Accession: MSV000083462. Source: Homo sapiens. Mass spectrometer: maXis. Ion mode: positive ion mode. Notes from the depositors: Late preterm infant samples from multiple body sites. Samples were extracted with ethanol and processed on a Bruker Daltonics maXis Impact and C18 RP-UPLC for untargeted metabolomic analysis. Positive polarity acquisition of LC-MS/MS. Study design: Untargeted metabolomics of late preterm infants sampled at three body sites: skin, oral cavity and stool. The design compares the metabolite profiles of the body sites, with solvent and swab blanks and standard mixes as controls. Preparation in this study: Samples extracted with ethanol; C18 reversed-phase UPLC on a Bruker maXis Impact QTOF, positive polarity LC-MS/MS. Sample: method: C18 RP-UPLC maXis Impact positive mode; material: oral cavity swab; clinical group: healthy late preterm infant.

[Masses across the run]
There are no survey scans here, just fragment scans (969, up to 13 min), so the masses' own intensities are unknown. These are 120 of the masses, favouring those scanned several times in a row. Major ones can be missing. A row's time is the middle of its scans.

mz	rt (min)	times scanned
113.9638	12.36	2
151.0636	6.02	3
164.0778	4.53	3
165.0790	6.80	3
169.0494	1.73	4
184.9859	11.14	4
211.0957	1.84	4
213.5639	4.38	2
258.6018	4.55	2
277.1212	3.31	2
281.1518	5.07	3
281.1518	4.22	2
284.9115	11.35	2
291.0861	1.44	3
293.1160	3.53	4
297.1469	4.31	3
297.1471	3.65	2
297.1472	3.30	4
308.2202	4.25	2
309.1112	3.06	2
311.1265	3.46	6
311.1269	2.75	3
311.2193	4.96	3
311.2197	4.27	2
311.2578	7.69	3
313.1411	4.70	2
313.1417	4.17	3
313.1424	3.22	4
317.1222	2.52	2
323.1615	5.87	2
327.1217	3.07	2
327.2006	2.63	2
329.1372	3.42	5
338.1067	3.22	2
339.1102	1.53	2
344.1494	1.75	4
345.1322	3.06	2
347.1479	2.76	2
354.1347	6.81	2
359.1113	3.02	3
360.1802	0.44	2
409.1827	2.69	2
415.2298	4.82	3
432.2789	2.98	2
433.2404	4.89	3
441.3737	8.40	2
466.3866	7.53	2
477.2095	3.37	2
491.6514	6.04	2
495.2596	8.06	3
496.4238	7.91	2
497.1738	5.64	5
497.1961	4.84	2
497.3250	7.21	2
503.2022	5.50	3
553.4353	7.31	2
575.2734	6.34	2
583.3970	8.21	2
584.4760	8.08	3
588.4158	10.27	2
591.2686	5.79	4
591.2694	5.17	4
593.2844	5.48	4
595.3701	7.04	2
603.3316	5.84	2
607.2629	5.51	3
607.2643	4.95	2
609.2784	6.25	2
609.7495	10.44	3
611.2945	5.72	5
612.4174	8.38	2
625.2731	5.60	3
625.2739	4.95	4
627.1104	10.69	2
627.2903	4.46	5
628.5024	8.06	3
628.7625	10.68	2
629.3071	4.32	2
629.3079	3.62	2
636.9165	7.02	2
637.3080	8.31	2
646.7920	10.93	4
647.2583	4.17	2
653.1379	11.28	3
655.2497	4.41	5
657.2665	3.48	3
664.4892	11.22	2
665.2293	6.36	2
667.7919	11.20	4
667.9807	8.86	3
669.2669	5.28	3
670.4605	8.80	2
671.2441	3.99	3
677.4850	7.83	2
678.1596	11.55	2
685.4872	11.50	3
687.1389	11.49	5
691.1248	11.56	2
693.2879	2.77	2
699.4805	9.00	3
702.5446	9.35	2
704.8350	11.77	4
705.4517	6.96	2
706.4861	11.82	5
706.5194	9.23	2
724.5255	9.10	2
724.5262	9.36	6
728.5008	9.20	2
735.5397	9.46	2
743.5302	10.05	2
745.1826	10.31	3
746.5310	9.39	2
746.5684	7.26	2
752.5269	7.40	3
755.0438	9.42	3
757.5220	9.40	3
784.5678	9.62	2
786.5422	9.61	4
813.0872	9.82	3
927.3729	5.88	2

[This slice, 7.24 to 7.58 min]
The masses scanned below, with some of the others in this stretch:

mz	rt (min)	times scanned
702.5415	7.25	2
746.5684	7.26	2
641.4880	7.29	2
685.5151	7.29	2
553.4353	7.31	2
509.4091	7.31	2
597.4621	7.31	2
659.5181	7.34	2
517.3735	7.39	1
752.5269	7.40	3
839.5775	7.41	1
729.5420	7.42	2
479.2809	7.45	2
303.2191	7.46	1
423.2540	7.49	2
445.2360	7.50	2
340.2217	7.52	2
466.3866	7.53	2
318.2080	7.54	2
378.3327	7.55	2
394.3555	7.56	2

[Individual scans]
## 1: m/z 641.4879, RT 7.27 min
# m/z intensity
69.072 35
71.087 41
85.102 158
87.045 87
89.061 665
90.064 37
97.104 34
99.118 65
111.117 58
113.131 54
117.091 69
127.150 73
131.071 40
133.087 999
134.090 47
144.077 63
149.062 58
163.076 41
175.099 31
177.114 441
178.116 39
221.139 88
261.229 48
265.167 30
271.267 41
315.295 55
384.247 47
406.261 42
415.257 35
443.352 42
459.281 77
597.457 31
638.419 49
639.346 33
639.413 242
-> Likely formula C33H68O11 ([M+H]+, ion C33H69O11+). Class: Organooxygen compounds. This scan alone may not settle the call.
Possible structures for C33H68O11 [M+H]+ (probability):
27% C13-Alcohol-10-ethoxylate, CCCCCCCCCCCCCOCCOCCOCCOCCOCCOCCOCCOCCOCCOCCO
73% something else
Peak formulas, by exact mass:
71.087 C5H11+
85.102 C6H13+
87.045 C4H7O2+
89.061 C4H9O2+
99.118 C7H15+
111.117 C8H15+
113.131 C8H17+
117.091 C6H13O2+
131.071 C6H11O3+
133.087 C6H13O3+
163.076 C10H11O2+
177.114 C8H17O4+
221.139 C10H21O5+
459.281 C20H43O11+ (C13H26 lost)

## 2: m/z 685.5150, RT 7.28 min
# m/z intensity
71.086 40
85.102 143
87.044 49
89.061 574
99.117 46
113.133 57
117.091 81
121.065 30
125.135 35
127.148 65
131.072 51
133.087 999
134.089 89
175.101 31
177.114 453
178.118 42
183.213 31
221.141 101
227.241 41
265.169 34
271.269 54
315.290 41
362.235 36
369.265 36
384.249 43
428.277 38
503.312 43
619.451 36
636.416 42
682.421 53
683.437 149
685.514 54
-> [M+H]+ of C35H72O12; a weak lead is CCCCCCCCCCCCCOCCOCCOCCOCCOCCOCCOCCOCCOCCOCCOCCO or something close to it. Class: Organooxygen compounds.
Possible structures for C35H72O12 [M+H]+ (probability):
42% CCCCCCCCCCCCCOCCOCCOCCOCCOCCOCCOCCOCCOCCOCCOCCO
5% CC(C)CCCCCCCCCCOCCOCCOCCOCCOCCOCCOCCOCCOCCOCCOCCO
53% something else
Peak formulas, by exact mass:
85.102 C6H13+
87.044 C4H7O2+
89.061 C4H9O2+
99.117 C7H15+
113.133 C8H17+
117.091 C6H13O2+
127.148 C9H19+
133.087 C6H13O3+
221.141 C10H21O5+
315.290 C19H39O3+
685.514 C35H73O12+ precursor

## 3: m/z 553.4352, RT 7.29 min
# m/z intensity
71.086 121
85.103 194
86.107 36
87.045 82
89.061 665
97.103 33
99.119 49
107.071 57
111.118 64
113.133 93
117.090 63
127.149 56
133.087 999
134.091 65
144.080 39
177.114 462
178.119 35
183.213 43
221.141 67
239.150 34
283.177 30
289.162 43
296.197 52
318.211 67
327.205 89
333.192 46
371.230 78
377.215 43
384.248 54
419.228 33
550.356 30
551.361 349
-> Likely formula C29H60O9 ([M+H]+, ion C29H61O9+). Class: Organooxygen compounds. This scan alone may not settle the call.
Possible structures for C29H60O9 [M+H]+ (probability):
19% CCCCCCCCCCCCCOCCOCCOCCOCCOCCOCCOCCOCCO
81% something else
Peak formulas, by exact mass:
71.086 C5H11+
85.103 C6H13+
87.045 C4H7O2+
89.061 C4H9O2+
107.071 C4H11O3+
111.118 C8H15+
113.133 C8H17+
117.090 C6H13O2+
127.149 C9H19+
133.087 C6H13O3+
289.162 C14H25O6+
327.205 C14H31O8+
371.230 C16H35O9+ (C13H26 lost)

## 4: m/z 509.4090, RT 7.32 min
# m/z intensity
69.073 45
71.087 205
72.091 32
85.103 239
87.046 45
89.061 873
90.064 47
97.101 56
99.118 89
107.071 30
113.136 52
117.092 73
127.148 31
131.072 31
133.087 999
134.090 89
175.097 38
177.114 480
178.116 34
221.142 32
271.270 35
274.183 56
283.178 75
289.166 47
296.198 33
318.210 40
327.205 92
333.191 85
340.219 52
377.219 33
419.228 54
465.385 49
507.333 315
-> Tentative composition C27H57O8+.
Possible structures for C27H56O8 [M+H]+ (probability):
21% CCCCCCCCCCCCCOCCOCCOCCOCCOCCOCCOCCO
4% CC(C)CCCCCCCCCCOCCOCCOCCOCCOCCOCCOCCO
75% something else
Peak formulas, by exact mass:
71.087 C5H11+
85.103 C6H13+
87.046 C4H7O2+
97.101 C7H13+
99.118 C7H15+
117.092 C6H13O2+

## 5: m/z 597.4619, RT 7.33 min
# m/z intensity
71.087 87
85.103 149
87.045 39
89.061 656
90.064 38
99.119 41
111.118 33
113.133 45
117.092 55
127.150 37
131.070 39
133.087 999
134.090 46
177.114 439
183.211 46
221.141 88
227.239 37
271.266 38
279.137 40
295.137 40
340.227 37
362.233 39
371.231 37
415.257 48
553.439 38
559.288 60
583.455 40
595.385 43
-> Likely formula C31H64O10 ([M+H]+, ion C31H65O10+). This scan alone may not settle the call.
Possible structures for C31H64O10 [M+H]+ (probability):
21% CCCCCCCCCCCCCOCCOCCOCCOCCOCCOCCOCCOCCOCCO
3% CC(C)CCCCCCCCCCOCCOCCOCCOCCOCCOCCOCCOCCOCCO
3% CCCCCCCCCCC(C)COCCOCCOCCOCCOCCOCCOCCOCCOCCO
73% something else
Peak formulas, by exact mass:
71.087 C5H11+
85.103 C6H13+
89.061 C4H9O2+
113.133 C8H17+
117.092 C6H13O2+
133.087 C6H13O3+
177.114 C8H17O4+
183.211 C13H27+
295.137 C12H23O8+
415.257 C18H39O10+ (C13H26 lost)

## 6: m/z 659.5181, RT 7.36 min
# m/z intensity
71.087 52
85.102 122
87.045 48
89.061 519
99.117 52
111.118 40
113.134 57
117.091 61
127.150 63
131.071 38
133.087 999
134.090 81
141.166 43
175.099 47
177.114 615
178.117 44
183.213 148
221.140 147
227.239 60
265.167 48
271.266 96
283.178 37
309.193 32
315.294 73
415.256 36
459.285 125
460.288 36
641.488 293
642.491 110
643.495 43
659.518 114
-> Tentative composition C39H72NaO6+.
Peak formulas, by exact mass:
85.102 C6H13+
87.045 C4H7O2+
99.117 C7H15+
113.134 C8H17+
117.091 C6H13O2+
265.167 C12H25O6+
271.266 C17H35O2+
659.518 C39H72NaO6+ precursor

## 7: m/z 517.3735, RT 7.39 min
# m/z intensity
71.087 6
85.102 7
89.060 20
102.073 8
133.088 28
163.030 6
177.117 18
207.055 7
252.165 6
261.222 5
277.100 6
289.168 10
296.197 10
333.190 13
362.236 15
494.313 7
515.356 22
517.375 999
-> The ion is C26H54NaO8+. This ion alone may not settle the call.

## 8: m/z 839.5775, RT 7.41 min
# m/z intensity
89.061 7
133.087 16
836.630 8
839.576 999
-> Tentative composition C41H84NaO15+. This scan alone may not settle the call.
Possible structures for C41H84O15 [M+Na]+ (probability):
29% CCCCCCCCCCCCCOCCOCCOCCOCCOCCOCCOCCOCCOCCOCCOCCOCCOCCOCCO
3% CC(C)CCCCCCCCCCOCCOCCOCCOCCOCCOCCOCCOCCOCCOCCOCCOCCOCCOCCO
68% something else
Peak formulas, by exact mass:
89.061 C4H9O2+
133.087 C6H13O3+
839.576 C41H84NaO15+ precursor

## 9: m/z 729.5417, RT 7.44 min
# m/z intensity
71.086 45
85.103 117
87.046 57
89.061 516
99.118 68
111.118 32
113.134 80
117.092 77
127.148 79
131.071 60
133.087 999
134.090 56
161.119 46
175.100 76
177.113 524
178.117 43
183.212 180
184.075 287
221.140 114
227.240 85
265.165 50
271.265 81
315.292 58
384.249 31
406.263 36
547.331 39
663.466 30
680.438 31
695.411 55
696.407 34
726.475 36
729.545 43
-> Tentative composition C37H77O13+. This ion alone may not settle the call.
Peak formulas, by exact mass:
71.086 C5H11+
85.103 C6H13+
87.046 C4H7O2+
89.061 C4H9O2+
99.118 C7H15+
113.134 C8H17+
117.092 C6H13O2+
127.148 C9H19+
131.071 C6H11O3+
133.087 C6H13O3+
177.113 C8H17O4+
183.212 C13H27+
221.140 C10H21O5+
265.165 C12H25O6+
271.265 C17H35O2+
315.292 C19H39O3+

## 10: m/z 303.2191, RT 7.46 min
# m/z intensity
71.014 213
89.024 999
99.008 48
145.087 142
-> Tentatively dibutyl 2-butoxybutanedioate, CCCCOC(=O)CC(OCCCC)C(=O)OCCCC (C16H30O5, [M+H]+). This scan alone may not settle the call.
Possible structures for C16H30O5 [M+H]+ (probability):
53% dibutyl 2-butoxybutanedioate, CCCCOC(=O)CC(OCCCC)C(=O)OCCCC
8% bis(2-methylpropyl) 2-(2-methylpropoxy)butanedioate, CC(C)COC(=O)CC(OCC(C)C)C(=O)OCC(C)C
39% something else
Peak formulas, by exact mass:
71.014 C3H3O2+
89.024 C3H5O3+
99.008 C4H3O3+
145.087 C7H13O3+ (C9H18O2 lost)

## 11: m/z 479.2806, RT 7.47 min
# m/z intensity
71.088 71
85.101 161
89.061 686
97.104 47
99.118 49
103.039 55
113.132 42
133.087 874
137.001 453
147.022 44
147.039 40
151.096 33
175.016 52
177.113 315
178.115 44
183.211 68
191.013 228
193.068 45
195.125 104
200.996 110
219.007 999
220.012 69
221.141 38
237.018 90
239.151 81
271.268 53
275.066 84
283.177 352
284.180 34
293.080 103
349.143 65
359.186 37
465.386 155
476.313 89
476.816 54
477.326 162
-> Low-mass fragments fit 89.061 C4H9O2+, 85.101 C6H13+. Possible markers: 89.061 (polyethylene glycol unit).

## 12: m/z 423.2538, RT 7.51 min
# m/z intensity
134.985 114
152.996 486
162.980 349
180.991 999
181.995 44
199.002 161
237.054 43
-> Tentatively dibutyl 2-dibutoxyphosphorylbutanedioate, CCCCOC(=O)CC(C(=O)OCCCC)P(=O)(OCCCC)OCCCC (C20H39O7P, [M+H]+). This scan alone may not settle the call.
Possible structures for C20H39O7P [M+H]+ (probability):
57% dibutyl 2-dibutoxyphosphorylbutanedioate, CCCCOC(=O)CC(C(=O)OCCCC)P(=O)(OCCCC)OCCCC
43% something else
Peak formulas, by exact mass:
134.985 C3H4O4P+
152.996 C3H6O5P+
162.980 C4H4O5P+
180.991 C4H6O6P+
237.054 C8H14O6P+ (C12H26O lost)

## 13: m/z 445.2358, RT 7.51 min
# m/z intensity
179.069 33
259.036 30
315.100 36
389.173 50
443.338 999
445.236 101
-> Tentative composition C20H39NaO7P+. This scan alone may not settle the call. Much of the strong signal is not assigned to this ion.

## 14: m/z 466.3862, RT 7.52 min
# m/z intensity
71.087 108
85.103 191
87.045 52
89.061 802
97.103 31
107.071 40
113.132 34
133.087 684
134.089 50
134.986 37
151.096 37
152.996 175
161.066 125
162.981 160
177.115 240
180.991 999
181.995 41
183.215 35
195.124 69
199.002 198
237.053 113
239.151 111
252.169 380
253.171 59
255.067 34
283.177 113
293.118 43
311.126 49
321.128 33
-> Low-mass fragments fit 89.061 C4H9O2+, 87.045 C4H7O2+, 85.103 C6H13+, 71.087 C5H11+. Possible markers: 89.061 (polyethylene glycol unit).

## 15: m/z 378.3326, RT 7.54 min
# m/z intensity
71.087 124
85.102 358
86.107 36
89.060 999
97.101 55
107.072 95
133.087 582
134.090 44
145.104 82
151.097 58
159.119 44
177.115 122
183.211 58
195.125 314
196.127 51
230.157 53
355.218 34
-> Low-mass fragments fit 97.101 C7H13+, 89.060 C4H9O2+, 85.102 C6H13+, 71.087 C5H11+. Possible markers: 89.060 (polyethylene glycol unit).

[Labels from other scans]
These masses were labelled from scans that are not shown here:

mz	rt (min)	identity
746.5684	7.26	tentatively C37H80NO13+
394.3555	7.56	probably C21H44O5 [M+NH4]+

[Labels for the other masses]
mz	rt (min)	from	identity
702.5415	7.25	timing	probably [M+NH4]+ of the molecule that gives 685.5151 (C35H72O12), usually a lab contaminant
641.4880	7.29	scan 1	probably C33H68O11 [M+H]+, in a PEG-type series, so probably a contaminant
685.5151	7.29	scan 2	tentatively CCCCCCCCCCCCCOCCOCCOCCOCCOCCOCCOCCOCCOCCOCCOCCO or an isomer, C35H72O12 [M+H]+, usually a lab contaminant
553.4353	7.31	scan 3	probably C29H60O9 [M+H]+, in a PEG-type series, so probably a contaminant
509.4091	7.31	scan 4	tentatively C27H57O8+, in a PEG-type series, so probably a contaminant
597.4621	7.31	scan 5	probably C31H64O10 [M+H]+, in a PEG-type series, so probably a contaminant
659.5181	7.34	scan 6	tentatively C39H72NaO6+
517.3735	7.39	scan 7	probably C26H54NaO8+
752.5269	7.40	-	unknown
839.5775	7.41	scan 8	tentatively C41H84NaO15+
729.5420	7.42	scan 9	tentatively C37H77O13+, in a PEG-type series, so probably a contaminant
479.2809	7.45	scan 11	unknown
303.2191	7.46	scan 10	tentatively dibutyl 2-butoxybutanedioate, C16H30O5 [M+H]+, usually a lab contaminant
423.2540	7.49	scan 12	tentatively dibutyl 2-dibutoxyphosphorylbutanedioate, C20H39O7P [M+H]+, usually a lab contaminant
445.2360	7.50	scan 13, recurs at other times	tentatively C20H39NaO7P+ (the spectrum may be mixed) (perhaps background, or a peak's tail)
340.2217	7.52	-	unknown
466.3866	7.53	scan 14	unknown
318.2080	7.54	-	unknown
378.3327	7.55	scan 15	unknown

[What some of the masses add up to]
- At 7.29 min, 2 masses probably come from one molecule, tentatively CCCCCCCCCCCCCOCCOCCOCCOCCOCCOCCOCCOCCOCCOCCOCCO or an isomer (C35H72O12), usually a lab contaminant: 685.5151 [M+H]+ and 702.5415 [M+NH4]+.